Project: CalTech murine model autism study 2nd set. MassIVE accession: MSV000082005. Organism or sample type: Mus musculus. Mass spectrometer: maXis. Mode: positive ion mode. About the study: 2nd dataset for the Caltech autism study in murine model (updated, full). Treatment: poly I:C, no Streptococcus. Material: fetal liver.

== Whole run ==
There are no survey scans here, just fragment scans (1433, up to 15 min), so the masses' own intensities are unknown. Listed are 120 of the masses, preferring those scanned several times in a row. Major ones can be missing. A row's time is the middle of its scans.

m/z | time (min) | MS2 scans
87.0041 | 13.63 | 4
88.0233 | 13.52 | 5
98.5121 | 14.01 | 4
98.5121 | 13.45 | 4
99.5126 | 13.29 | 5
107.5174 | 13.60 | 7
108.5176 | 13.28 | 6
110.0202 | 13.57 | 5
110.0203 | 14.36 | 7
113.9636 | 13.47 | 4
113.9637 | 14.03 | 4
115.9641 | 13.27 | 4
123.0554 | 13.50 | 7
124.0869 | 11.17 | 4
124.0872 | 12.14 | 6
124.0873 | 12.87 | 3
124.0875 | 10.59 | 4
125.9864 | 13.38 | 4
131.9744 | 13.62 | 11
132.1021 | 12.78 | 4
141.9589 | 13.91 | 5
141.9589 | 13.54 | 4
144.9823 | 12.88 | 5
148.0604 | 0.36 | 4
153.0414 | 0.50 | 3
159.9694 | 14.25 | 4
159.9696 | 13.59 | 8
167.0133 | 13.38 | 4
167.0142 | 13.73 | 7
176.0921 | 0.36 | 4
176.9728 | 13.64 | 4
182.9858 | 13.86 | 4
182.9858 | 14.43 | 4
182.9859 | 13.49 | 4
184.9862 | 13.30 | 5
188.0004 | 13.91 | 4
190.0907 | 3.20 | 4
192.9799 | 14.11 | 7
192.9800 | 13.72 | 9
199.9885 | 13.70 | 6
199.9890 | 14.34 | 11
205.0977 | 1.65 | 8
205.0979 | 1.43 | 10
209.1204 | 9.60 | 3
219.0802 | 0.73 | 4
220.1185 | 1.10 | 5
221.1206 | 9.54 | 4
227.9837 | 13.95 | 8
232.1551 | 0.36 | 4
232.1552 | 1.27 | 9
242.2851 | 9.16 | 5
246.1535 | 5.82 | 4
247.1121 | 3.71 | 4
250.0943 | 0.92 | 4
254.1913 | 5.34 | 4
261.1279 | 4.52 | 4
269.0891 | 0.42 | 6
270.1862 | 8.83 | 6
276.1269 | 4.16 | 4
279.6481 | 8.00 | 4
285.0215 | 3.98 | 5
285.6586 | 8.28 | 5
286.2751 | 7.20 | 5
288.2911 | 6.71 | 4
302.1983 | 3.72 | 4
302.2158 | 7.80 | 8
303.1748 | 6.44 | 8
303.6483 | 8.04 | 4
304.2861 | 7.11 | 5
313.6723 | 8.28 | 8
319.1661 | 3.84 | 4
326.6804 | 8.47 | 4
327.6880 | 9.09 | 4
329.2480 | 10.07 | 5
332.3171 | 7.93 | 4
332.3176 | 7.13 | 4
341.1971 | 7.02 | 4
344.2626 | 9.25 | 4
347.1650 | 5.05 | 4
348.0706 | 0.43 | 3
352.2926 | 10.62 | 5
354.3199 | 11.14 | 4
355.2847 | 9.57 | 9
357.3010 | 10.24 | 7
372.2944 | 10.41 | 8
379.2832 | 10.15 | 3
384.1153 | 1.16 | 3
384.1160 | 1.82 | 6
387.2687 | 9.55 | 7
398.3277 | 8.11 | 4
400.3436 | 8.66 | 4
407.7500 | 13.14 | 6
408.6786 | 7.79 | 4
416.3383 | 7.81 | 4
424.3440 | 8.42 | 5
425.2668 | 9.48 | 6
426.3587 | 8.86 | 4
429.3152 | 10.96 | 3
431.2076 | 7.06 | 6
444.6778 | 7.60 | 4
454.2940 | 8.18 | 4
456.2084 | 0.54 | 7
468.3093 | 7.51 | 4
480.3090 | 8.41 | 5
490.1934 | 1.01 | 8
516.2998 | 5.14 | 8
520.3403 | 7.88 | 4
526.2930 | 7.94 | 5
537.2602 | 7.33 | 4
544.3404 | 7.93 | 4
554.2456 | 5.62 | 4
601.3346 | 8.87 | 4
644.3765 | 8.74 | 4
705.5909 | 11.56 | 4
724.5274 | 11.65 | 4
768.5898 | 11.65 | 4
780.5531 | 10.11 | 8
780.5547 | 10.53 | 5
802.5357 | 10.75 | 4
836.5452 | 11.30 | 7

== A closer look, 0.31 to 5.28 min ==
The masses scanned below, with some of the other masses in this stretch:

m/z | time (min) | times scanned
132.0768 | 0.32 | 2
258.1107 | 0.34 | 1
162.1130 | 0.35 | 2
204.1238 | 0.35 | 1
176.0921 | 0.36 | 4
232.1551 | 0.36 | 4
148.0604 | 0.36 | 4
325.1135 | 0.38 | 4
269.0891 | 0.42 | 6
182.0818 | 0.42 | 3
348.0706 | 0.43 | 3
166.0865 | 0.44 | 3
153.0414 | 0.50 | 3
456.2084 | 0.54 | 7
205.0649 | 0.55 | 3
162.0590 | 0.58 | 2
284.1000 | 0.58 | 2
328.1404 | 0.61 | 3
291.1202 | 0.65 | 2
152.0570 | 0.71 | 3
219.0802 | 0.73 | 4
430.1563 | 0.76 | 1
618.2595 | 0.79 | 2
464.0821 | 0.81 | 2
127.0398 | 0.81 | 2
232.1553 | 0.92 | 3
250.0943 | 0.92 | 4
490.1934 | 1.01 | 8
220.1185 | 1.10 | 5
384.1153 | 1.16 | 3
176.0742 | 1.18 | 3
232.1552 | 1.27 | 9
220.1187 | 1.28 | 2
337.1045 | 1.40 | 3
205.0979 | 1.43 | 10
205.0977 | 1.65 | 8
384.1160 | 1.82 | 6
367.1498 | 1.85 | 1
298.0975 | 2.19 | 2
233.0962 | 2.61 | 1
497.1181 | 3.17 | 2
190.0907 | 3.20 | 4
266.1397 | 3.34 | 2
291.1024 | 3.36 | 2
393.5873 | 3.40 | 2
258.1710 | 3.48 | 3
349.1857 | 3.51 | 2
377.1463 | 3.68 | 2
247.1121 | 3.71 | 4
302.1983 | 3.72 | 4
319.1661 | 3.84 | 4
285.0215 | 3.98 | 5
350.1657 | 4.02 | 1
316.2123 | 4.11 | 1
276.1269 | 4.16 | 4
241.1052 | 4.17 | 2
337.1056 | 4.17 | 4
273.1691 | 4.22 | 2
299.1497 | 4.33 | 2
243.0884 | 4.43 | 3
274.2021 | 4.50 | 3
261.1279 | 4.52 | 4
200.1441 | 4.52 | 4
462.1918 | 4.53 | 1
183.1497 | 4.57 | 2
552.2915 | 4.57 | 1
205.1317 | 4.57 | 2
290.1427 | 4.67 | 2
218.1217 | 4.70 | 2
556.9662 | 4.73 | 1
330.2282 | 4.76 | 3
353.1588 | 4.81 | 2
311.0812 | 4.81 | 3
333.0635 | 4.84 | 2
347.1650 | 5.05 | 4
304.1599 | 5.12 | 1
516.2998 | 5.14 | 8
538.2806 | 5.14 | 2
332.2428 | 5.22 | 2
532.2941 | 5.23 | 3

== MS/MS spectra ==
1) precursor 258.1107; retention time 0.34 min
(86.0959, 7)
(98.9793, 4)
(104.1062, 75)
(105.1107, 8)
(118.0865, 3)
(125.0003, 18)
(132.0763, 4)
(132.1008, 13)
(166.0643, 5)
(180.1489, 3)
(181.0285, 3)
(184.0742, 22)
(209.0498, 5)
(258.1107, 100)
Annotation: Formula C8H20NO6P, ion [M+H]+. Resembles Glycero-3-phosphocholine (C(OP(=O)([O-])OCC[N+](C)(C)C)C(O)CO) but not peak for peak; possibly an isomer.
Annotated peaks:
  258.1107 = precursor
  184.0742 = C5H15NO4P+
  125.0003 = C2H6O4P+
  104.1062 = C5H14NO+
  86.0959 = C5H12N+

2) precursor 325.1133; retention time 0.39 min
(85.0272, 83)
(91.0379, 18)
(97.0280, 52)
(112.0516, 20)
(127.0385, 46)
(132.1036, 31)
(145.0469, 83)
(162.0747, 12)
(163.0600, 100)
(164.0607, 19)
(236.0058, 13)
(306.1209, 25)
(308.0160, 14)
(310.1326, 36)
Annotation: The ion is C12H21O10+.

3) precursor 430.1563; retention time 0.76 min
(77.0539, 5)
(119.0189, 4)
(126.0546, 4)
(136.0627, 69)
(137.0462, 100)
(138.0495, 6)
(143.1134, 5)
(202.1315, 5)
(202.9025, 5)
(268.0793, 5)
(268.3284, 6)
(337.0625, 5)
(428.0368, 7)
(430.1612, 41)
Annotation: Likely formula C16H23N5O9 ([M+H]+, ion C16H24N5O9+). (p = 0.75).
Structure candidates for C16H23N5O9 [M+H]+, most likely first:
  0.09 Nc1ncnc2c1ncn2C1OC(CO)C(OC2OC(CO)C(O)C(O)C2O)C1O
  0.04 Nc1ncnc2c1ncn2C1OC(COC2OC(CO)C(O)C(O)C2O)C(O)C1O (in silico)
  0.87 something else
Annotated peaks:
  430.1612 = precursor
  137.0462 = C5H5N4O+
  126.0546 = C6H8NO2+

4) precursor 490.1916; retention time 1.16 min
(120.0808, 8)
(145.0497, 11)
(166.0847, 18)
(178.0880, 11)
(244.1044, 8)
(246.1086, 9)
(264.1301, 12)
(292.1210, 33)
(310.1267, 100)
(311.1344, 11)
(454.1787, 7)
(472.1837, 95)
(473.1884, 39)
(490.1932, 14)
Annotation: Likely formula C21H31NO12 ([M+H]+, ion C21H32NO12+). (p = 0.94).
Annotated peaks:
  490.1932 = precursor
  472.1837 = C21H30NO11+
  311.1344 = C12H23O9+
  310.1267 = C15H20NO6+
  145.0497 = C6H9O4+
  120.0808 = C8H10N+

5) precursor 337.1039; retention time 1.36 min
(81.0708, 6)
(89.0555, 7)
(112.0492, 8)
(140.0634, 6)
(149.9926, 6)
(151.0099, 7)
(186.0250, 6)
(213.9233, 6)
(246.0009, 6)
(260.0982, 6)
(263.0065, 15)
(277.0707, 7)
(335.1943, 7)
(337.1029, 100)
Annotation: Low-mass fragments fit 81.0708 C6H9+.

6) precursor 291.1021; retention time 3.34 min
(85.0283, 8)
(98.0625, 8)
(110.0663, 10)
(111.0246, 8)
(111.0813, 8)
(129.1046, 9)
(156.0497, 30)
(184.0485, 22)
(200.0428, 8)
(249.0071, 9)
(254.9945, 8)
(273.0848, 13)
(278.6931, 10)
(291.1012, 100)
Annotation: Low-mass fragments fit 111.0813 C7H11O+, 85.0283 C4H5O2+.

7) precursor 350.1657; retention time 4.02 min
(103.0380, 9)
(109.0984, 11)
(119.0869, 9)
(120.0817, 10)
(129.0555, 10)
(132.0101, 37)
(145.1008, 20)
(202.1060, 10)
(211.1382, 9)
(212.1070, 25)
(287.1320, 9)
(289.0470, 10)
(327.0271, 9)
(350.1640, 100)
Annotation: Low-mass fragments fit 145.1008 C11H13+, 129.0555 C6H9O3+, 120.0817 C8H10N+, 103.0380 C4H7O3+.

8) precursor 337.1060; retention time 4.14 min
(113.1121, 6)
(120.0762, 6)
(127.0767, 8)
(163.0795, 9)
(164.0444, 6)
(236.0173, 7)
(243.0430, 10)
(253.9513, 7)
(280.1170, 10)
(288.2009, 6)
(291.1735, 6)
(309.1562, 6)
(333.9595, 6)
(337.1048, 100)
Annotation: Tentative composition C20H17O5+. A better scan would help confirm this.

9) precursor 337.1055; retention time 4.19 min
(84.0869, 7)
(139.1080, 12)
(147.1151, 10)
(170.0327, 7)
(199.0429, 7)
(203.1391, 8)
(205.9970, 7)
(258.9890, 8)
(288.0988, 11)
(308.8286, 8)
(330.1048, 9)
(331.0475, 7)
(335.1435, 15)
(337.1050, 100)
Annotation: Tentative composition C20H17O5+. A better scan would help confirm this.

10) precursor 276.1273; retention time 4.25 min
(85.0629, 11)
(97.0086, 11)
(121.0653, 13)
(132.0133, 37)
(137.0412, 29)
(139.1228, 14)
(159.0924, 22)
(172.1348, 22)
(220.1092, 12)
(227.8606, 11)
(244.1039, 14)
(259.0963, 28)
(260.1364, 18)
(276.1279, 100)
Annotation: Tentative composition C12H22NO4S+. A better scan would help confirm this.

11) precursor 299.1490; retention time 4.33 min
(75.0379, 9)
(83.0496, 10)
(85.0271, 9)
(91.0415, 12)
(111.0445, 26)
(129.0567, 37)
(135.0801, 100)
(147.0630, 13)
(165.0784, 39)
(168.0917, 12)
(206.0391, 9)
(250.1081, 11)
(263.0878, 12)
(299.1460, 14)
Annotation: Likely formula C15H22O6 ([M+H]+, ion C15H23O6+). A better scan would help confirm this. (p = 0.91).
Structure candidates for C15H22O6 [M+H]+, most likely first:
  0.16 Cc1ccc(C2OCC(O)C(C(O)C(O)CO)O2)cc1C
  0.08 Cc1ccc(C2OC(CO)C(O)C(C(O)CO)O2)cc1C
  0.05 Cc1ccc(C2OCC(O)C(C(O)C(O)CO)O2)c(C)c1
  0.71 something else
Annotated peaks:
  299.1460 = precursor
  135.0801 = C9H11O+
  111.0445 = C6H7O2+
  83.0496 = C5H7O+

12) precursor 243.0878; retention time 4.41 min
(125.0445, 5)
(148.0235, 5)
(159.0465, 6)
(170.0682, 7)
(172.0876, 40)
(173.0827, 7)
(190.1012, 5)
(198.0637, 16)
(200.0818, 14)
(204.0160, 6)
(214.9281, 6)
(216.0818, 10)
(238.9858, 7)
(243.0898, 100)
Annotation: Losses from the precursor: HNCO to 200.0818.

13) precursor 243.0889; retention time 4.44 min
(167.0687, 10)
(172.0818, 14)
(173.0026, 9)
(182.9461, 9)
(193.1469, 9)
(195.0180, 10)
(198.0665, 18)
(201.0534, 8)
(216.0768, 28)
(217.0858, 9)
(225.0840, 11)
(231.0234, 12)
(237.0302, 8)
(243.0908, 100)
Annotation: Losses from the precursor: HCN to 216.0768, CH3NO to 198.0665.

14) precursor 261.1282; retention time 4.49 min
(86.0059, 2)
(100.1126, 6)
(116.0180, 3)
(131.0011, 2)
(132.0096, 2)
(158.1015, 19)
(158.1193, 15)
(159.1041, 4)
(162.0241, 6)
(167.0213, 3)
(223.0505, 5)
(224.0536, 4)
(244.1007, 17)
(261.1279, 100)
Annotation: Tentative composition C11H21N2O3S+. A better scan would help confirm this.

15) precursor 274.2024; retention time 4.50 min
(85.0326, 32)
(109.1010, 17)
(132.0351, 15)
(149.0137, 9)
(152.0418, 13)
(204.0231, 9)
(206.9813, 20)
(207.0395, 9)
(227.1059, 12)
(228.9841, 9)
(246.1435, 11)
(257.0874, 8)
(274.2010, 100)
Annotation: The ion is C14H28NO4+. A better scan would help confirm this.

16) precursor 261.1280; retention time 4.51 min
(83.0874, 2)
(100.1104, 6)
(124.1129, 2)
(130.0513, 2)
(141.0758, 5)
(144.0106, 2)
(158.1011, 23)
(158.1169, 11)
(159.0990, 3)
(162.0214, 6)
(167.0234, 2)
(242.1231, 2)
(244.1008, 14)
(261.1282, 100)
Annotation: Tentative composition C11H21N2O3S+. A better scan would help confirm this.

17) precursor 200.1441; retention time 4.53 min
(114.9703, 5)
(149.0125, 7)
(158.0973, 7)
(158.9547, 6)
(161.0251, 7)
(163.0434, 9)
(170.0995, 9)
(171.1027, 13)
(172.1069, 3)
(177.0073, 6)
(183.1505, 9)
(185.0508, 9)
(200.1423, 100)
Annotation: Tentative composition C14H18N+.

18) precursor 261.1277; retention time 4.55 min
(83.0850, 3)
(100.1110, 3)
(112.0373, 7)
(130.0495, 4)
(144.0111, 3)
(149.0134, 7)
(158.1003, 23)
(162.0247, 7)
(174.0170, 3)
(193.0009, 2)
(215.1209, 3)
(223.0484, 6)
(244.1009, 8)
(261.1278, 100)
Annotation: Tentative composition C11H21N2O3S+. (p = 0.55).
Structure candidates for C11H20N2O3S [M+H]+, most likely first:
  0.19 2-[(2-pentyl-1,3-thiazolidine-4-carbonyl)amino]acetic acid, CCCCCC1NC(C(=O)NCC(=O)O)CS1
  0.81 something else
Annotated peaks:
  261.1278 = precursor
  244.1009 = C11H18NO3S+
  215.1209 = C10H19N2OS+
  158.1003 = C8H16NS+
  144.0111 = C5H6NO2S+
  130.0495 = C5H8NO3+
  100.1110 = C6H14N+
  83.0850 = C6H11+

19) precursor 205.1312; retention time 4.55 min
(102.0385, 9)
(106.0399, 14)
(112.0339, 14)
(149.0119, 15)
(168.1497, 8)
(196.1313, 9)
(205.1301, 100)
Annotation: Tentative composition C10H18N2NaO+. A better scan would help confirm this.

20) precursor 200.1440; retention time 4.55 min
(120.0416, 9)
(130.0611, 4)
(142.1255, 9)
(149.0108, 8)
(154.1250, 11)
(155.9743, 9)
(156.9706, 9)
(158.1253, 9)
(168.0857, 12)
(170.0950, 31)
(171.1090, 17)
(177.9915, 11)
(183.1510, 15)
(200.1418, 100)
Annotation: Tentative composition C14H18N+.

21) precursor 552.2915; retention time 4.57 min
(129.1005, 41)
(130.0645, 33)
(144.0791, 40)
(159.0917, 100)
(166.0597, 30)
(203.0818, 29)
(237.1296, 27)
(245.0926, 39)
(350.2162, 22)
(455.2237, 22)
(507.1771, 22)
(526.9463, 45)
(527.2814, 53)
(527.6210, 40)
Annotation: Low-mass fragments fit 159.0917 C10H11N2+, 130.0645 C9H8N+.

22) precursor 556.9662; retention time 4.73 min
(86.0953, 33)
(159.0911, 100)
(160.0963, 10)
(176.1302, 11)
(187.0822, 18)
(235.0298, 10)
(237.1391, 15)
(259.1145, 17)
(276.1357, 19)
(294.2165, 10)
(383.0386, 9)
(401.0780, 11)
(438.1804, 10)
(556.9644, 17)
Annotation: Low-mass fragments fit 159.0911 C10H11N2+, 86.0953 C5H12N+.

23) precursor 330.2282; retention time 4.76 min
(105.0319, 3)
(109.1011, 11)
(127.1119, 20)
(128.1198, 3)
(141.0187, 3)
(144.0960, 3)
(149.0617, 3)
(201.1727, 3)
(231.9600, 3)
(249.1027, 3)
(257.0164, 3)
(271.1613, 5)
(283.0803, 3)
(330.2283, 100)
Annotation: Tentative composition C17H32NO5+.

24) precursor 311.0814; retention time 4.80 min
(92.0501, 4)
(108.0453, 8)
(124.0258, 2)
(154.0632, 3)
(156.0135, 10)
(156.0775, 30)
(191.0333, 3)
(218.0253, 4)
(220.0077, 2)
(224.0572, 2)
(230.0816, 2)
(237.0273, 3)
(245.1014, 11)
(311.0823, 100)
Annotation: Tentatively Sulfadimethoxine, COc1cc(NS(=O)(=O)c2ccc(N)cc2)nc(OC)n1 (C12H14N4O4S, [M+H]+). (p = 0.64).
Structure candidates for C12H14N4O4S [M+H]+, most likely first:
  0.64 Sulfadimethoxine, COc1cc(NS(=O)(=O)c2ccc(N)cc2)nc(OC)n1
  0.25 sulphamoprine, COc1cc(OC)nc(NS(=O)(=O)c2ccc(N)cc2)n1
  0.05 Sulfadoxine, COc1ncnc(NS(=O)(=O)c2ccc(N)cc2)c1OC
  0.06 something else
Annotated peaks:
  311.0823 = precursor
  218.0253 = C9H6N4OS+•
  191.0333 = C10H7O4+
  156.0775 = C6H10N3O2+
  108.0453 = C6H6NO+
  92.0501 = C6H6N+

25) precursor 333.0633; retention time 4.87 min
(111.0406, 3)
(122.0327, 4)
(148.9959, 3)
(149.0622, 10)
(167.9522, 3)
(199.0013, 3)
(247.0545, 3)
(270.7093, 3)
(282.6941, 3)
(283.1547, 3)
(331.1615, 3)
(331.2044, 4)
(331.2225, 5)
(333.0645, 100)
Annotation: Appears at about the same time as scan 24, and the two masses fit one molecule, C12H14N4O4S, as [M+H]+ there and [M+Na]+ here. So this ion is probably C12H14N4NaO4S+.

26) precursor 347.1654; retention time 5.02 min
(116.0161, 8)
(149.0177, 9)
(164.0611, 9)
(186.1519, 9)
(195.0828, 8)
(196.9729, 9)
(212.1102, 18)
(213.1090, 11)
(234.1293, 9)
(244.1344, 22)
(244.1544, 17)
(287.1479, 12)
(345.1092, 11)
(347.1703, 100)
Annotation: Not annotated.

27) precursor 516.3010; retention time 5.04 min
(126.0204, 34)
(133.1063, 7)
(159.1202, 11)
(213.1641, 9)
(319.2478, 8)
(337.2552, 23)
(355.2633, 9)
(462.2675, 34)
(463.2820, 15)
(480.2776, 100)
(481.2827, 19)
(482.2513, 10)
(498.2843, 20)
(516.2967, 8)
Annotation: [M+H]+ of C26H45NO7S; a weak lead is taurohyocholic acid, CC(CCC(=O)NCCS(=O)(=O)O)C1CCC2C3C(O)C(O)C4CC(O)CCC4(C)C3CCC12C or something close to it. (p = 0.56). Class: Steroids and steroid derivatives.
Structure candidates for C26H45NO7S [M+H]+, most likely first:
  0.09 taurohyocholic acid, CC(CCC(=O)NCCS(=O)(=O)O)C1CCC2C3C(O)C(O)C4CC(O)CCC4(C)C3CCC12C
  0.05 CC(CCC(=O)NCCS(=O)(=O)O)C1CCC2C3(O)CCC4CC(O)CCC4(C)C3CC(O)C12C
  0.86 something else
Annotated peaks:
  516.2967 = precursor
  480.2776 = C26H42NO5S+
  462.2675 = C26H40NO4S+
  355.2633 = C24H35O2+
  337.2552 = C21H37OS+
  319.2478 = C17H35O5+
  213.1641 = C16H21+
  159.1202 = C9H19S+

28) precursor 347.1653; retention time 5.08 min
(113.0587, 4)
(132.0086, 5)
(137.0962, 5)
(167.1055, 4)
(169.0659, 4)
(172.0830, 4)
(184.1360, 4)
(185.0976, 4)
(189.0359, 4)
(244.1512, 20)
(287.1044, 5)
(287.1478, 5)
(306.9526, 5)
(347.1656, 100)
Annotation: Not annotated.

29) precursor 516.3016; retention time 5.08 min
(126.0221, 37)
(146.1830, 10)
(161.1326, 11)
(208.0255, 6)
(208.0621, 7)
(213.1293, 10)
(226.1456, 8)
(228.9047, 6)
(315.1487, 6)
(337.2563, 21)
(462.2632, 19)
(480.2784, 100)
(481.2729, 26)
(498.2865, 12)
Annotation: [M+H]+ of C26H45NO7S; a weak lead is taurohyocholic acid, CC(CCC(=O)NCCS(=O)(=O)O)C1CCC2C3C(O)C(O)C4CC(O)CCC4(C)C3CCC12C or something close to it. (p = 0.56).
Structure candidates for C26H45NO7S [M+H]+, most likely first:
  0.09 taurohyocholic acid, CC(CCC(=O)NCCS(=O)(=O)O)C1CCC2C3C(O)C(O)C4CC(O)CCC4(C)C3CCC12C
  0.04 CC(CCC(=O)NCCS(=O)(=O)O)C1CCC2C3(O)CCC4CC(O)CCC4(C)C3CC(O)C12C
  0.87 something else
Annotated peaks:
  498.2865 = C26H44NO6S+
  480.2784 = C26H42NO5S+
  315.1487 = C12H27O7S+
  213.1293 = C12H21OS+
  161.1326 = C12H17+
  126.0221 = C2H8NO3S+

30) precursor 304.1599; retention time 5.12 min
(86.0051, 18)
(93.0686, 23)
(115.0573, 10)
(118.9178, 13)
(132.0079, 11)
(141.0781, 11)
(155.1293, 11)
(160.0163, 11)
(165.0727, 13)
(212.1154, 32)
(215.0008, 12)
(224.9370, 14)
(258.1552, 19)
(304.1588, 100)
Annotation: Losses from the precursor: CH2O2 to 258.1552.

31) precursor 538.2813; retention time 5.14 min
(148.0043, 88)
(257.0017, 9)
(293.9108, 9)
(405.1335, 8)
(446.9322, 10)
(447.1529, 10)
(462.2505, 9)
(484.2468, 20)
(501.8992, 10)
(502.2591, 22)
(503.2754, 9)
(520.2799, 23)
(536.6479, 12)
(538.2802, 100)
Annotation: Comes out with scan 27, and together they fit one molecule, C26H45NO7S, as [M+H]+ there and [M+Na]+ here. From this scan alone: [M+Na]+ of C26H45NO7S; a weak lead is Taurocholic acid, CC(CCC(=O)NCCS(=O)(=O)O)C1CCC2C3C(O)CC4CC(O)CCC4(C)C3CC(O)C12C or something close to it. (p = 0.58).
Annotated peaks:
  538.2802 = precursor
  148.0043 = C2H7NNaO3S+

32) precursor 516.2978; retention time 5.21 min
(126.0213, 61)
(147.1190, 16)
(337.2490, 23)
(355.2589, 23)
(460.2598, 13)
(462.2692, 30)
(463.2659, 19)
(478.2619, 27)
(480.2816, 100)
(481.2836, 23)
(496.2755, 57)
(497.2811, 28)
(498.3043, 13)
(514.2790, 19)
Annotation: The ion is C26H46NO7S+.

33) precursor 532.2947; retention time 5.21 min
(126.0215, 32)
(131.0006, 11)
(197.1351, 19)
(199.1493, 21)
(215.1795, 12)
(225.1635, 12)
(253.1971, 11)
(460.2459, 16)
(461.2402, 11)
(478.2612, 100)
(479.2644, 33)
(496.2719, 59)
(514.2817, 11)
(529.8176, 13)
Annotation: Tentative composition C26H46NO8S+. (p = 0.89). Class: Steroids and steroid derivatives.
Structure candidates for C26H45NO8S [M+H]+, most likely first:
  0.15 CC(CCC(=O)NCCS(=O)(=O)O)C1CCC2(O)C3C(O)CC4CC(O)CC(O)C4(C)C3CCC12C
  0.07 CC(CCC(=O)NCCS(=O)(=O)O)C1CCC2C3C(O)CC4C(O)C(O)CCC4(C)C3CC(O)C12C
  0.05 CCC12CCC(O)CC1C(O)C(O)C1C3CCC(C(C)CCC(=O)NCCS(=O)(=O)O)C3C(O)CC12
  0.04 CC(CC(O)C(=O)NCCS(=O)(=O)O)C1CC(O)C2C3C(O)CC4CC(O)CCC4(C)C3CCC12C
  0.69 something else
Annotated peaks:
  514.2817 = C26H44NO7S+
  496.2719 = C26H42NO6S+
  478.2612 = C26H40NO5S+
  460.2459 = C23H40O7S+•
  253.1971 = C16H29S+
  225.1635 = C17H21+
  215.1795 = C16H23+
  199.1493 = C15H19+
  197.1351 = C12H21S+
  126.0215 = C2H8NO3S+

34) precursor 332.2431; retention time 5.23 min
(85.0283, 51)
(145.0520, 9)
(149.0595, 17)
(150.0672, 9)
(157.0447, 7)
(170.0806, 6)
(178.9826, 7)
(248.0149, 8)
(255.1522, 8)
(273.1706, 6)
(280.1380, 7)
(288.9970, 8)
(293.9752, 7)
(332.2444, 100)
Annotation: Tentative composition C17H34NO5+. (p = 0.54).
Annotated peaks:
  332.2444 = precursor
  273.1706 = C14H25O5+
  170.0806 = C8H12NO3+
  150.0672 = C9H10O2+•
  149.0595 = C9H9O2+
  85.0283 = C4H5O2+

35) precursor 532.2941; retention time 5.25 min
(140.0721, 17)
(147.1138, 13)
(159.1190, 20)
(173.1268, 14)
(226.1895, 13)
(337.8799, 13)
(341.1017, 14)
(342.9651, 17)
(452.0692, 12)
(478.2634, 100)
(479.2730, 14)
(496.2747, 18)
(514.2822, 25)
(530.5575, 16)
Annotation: The ion is C26H46NO8S+.

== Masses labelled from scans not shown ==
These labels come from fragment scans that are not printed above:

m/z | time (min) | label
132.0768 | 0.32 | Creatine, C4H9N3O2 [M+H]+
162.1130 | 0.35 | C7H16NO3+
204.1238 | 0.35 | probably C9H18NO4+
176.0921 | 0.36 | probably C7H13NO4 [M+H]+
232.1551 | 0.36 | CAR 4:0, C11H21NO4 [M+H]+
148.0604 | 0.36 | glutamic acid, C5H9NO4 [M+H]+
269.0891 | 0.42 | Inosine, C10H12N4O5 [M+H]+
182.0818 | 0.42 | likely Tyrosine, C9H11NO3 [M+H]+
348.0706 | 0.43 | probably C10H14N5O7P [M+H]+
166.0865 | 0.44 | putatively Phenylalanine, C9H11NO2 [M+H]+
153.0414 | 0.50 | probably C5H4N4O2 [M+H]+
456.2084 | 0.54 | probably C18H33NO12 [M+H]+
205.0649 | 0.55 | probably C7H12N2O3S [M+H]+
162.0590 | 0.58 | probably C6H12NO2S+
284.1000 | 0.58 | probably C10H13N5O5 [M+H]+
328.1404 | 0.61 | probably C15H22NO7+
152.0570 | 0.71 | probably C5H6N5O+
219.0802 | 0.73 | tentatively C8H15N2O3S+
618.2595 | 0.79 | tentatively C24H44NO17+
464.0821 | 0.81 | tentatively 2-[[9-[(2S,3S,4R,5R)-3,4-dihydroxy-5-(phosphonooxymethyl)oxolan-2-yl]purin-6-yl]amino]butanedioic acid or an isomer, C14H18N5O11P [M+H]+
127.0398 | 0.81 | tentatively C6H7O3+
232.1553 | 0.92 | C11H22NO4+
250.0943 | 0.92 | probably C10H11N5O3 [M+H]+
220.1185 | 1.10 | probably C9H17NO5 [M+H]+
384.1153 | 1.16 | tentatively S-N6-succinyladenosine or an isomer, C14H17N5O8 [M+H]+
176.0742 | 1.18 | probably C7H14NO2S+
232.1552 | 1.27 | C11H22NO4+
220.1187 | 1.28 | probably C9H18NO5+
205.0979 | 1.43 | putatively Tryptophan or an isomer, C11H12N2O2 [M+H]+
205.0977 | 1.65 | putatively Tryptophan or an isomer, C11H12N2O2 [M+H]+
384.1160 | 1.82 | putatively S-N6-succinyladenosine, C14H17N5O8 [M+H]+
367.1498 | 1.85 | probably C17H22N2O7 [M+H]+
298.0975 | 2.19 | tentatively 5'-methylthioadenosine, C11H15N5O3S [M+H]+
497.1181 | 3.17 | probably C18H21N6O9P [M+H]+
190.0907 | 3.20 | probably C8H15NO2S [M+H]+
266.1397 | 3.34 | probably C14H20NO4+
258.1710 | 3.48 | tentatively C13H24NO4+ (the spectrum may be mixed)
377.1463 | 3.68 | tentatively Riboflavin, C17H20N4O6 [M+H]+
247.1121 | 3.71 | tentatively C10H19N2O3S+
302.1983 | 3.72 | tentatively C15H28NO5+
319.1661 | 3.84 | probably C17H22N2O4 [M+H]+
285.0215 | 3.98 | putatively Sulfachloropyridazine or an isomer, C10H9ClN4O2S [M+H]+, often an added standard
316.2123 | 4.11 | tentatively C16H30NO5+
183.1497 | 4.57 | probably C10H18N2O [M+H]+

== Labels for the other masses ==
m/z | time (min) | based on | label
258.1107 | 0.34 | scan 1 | tentatively Glycero-3-phosphocholine or an isomer, C8H20NO6P [M+H]+
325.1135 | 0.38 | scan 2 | probably C12H21O10+
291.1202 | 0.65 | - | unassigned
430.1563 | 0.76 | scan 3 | probably C16H23N5O9 [M+H]+
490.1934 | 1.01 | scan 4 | probably C21H31NO12 [M+H]+
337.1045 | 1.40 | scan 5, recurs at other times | unassigned (perhaps background, or a peak's tail)
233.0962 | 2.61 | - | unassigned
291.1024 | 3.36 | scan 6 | unassigned
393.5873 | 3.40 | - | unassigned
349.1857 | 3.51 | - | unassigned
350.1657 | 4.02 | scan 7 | unassigned
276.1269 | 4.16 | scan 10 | tentatively C12H22NO4S+
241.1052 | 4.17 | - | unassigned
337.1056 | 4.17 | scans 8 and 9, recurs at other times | tentatively C20H17O5+ (perhaps background, or a peak's tail)
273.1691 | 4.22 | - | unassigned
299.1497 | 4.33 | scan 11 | probably C15H22O6 [M+H]+
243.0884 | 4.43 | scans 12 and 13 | unassigned
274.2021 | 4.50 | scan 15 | probably C14H28NO4+
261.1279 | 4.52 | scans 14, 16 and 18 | tentatively C11H21N2O3S+
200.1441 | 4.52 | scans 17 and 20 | tentatively C14H18N+
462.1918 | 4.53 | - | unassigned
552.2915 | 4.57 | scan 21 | unassigned
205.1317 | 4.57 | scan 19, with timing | probably [M+Na]+ of the molecule that gives 183.1497 (C10H18N2O)
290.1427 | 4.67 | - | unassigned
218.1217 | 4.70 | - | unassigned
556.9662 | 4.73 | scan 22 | unassigned
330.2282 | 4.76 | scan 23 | tentatively C17H32NO5+
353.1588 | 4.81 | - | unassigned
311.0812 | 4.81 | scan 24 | tentatively Sulfadimethoxine, C12H14N4O4S [M+H]+, often an added standard
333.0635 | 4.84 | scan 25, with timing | probably [M+Na]+ of the molecule that gives 311.0812 (tentatively Sulfadimethoxine), often an added standard
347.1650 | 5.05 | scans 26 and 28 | unassigned
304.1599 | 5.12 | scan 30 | unassigned
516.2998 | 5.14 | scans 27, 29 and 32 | tentatively taurohyocholic acid or an isomer, C26H45NO7S [M+H]+
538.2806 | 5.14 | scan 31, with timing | tentatively Taurocholic acid or an isomer, C26H45NO7S [M+Na]+, though it may just be [M+Na]+ of the molecule that gives 516.2998 (tentatively taurohyocholic acid or an isomer)
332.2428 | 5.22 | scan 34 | tentatively C17H34NO5+
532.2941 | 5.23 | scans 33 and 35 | tentatively C26H46NO8S+

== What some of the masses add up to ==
- At 4.57 min, 2 masses probably come from one molecule, C10H18N2O: 183.1497 [M+H]+ and 205.1317 [M+Na]+.
- At 4.81 min, 2 masses probably come from one molecule, tentatively Sulfadimethoxine (C12H14N4O4S), often an added standard: 311.0812 [M+H]+ and 333.0635 [M+Na]+.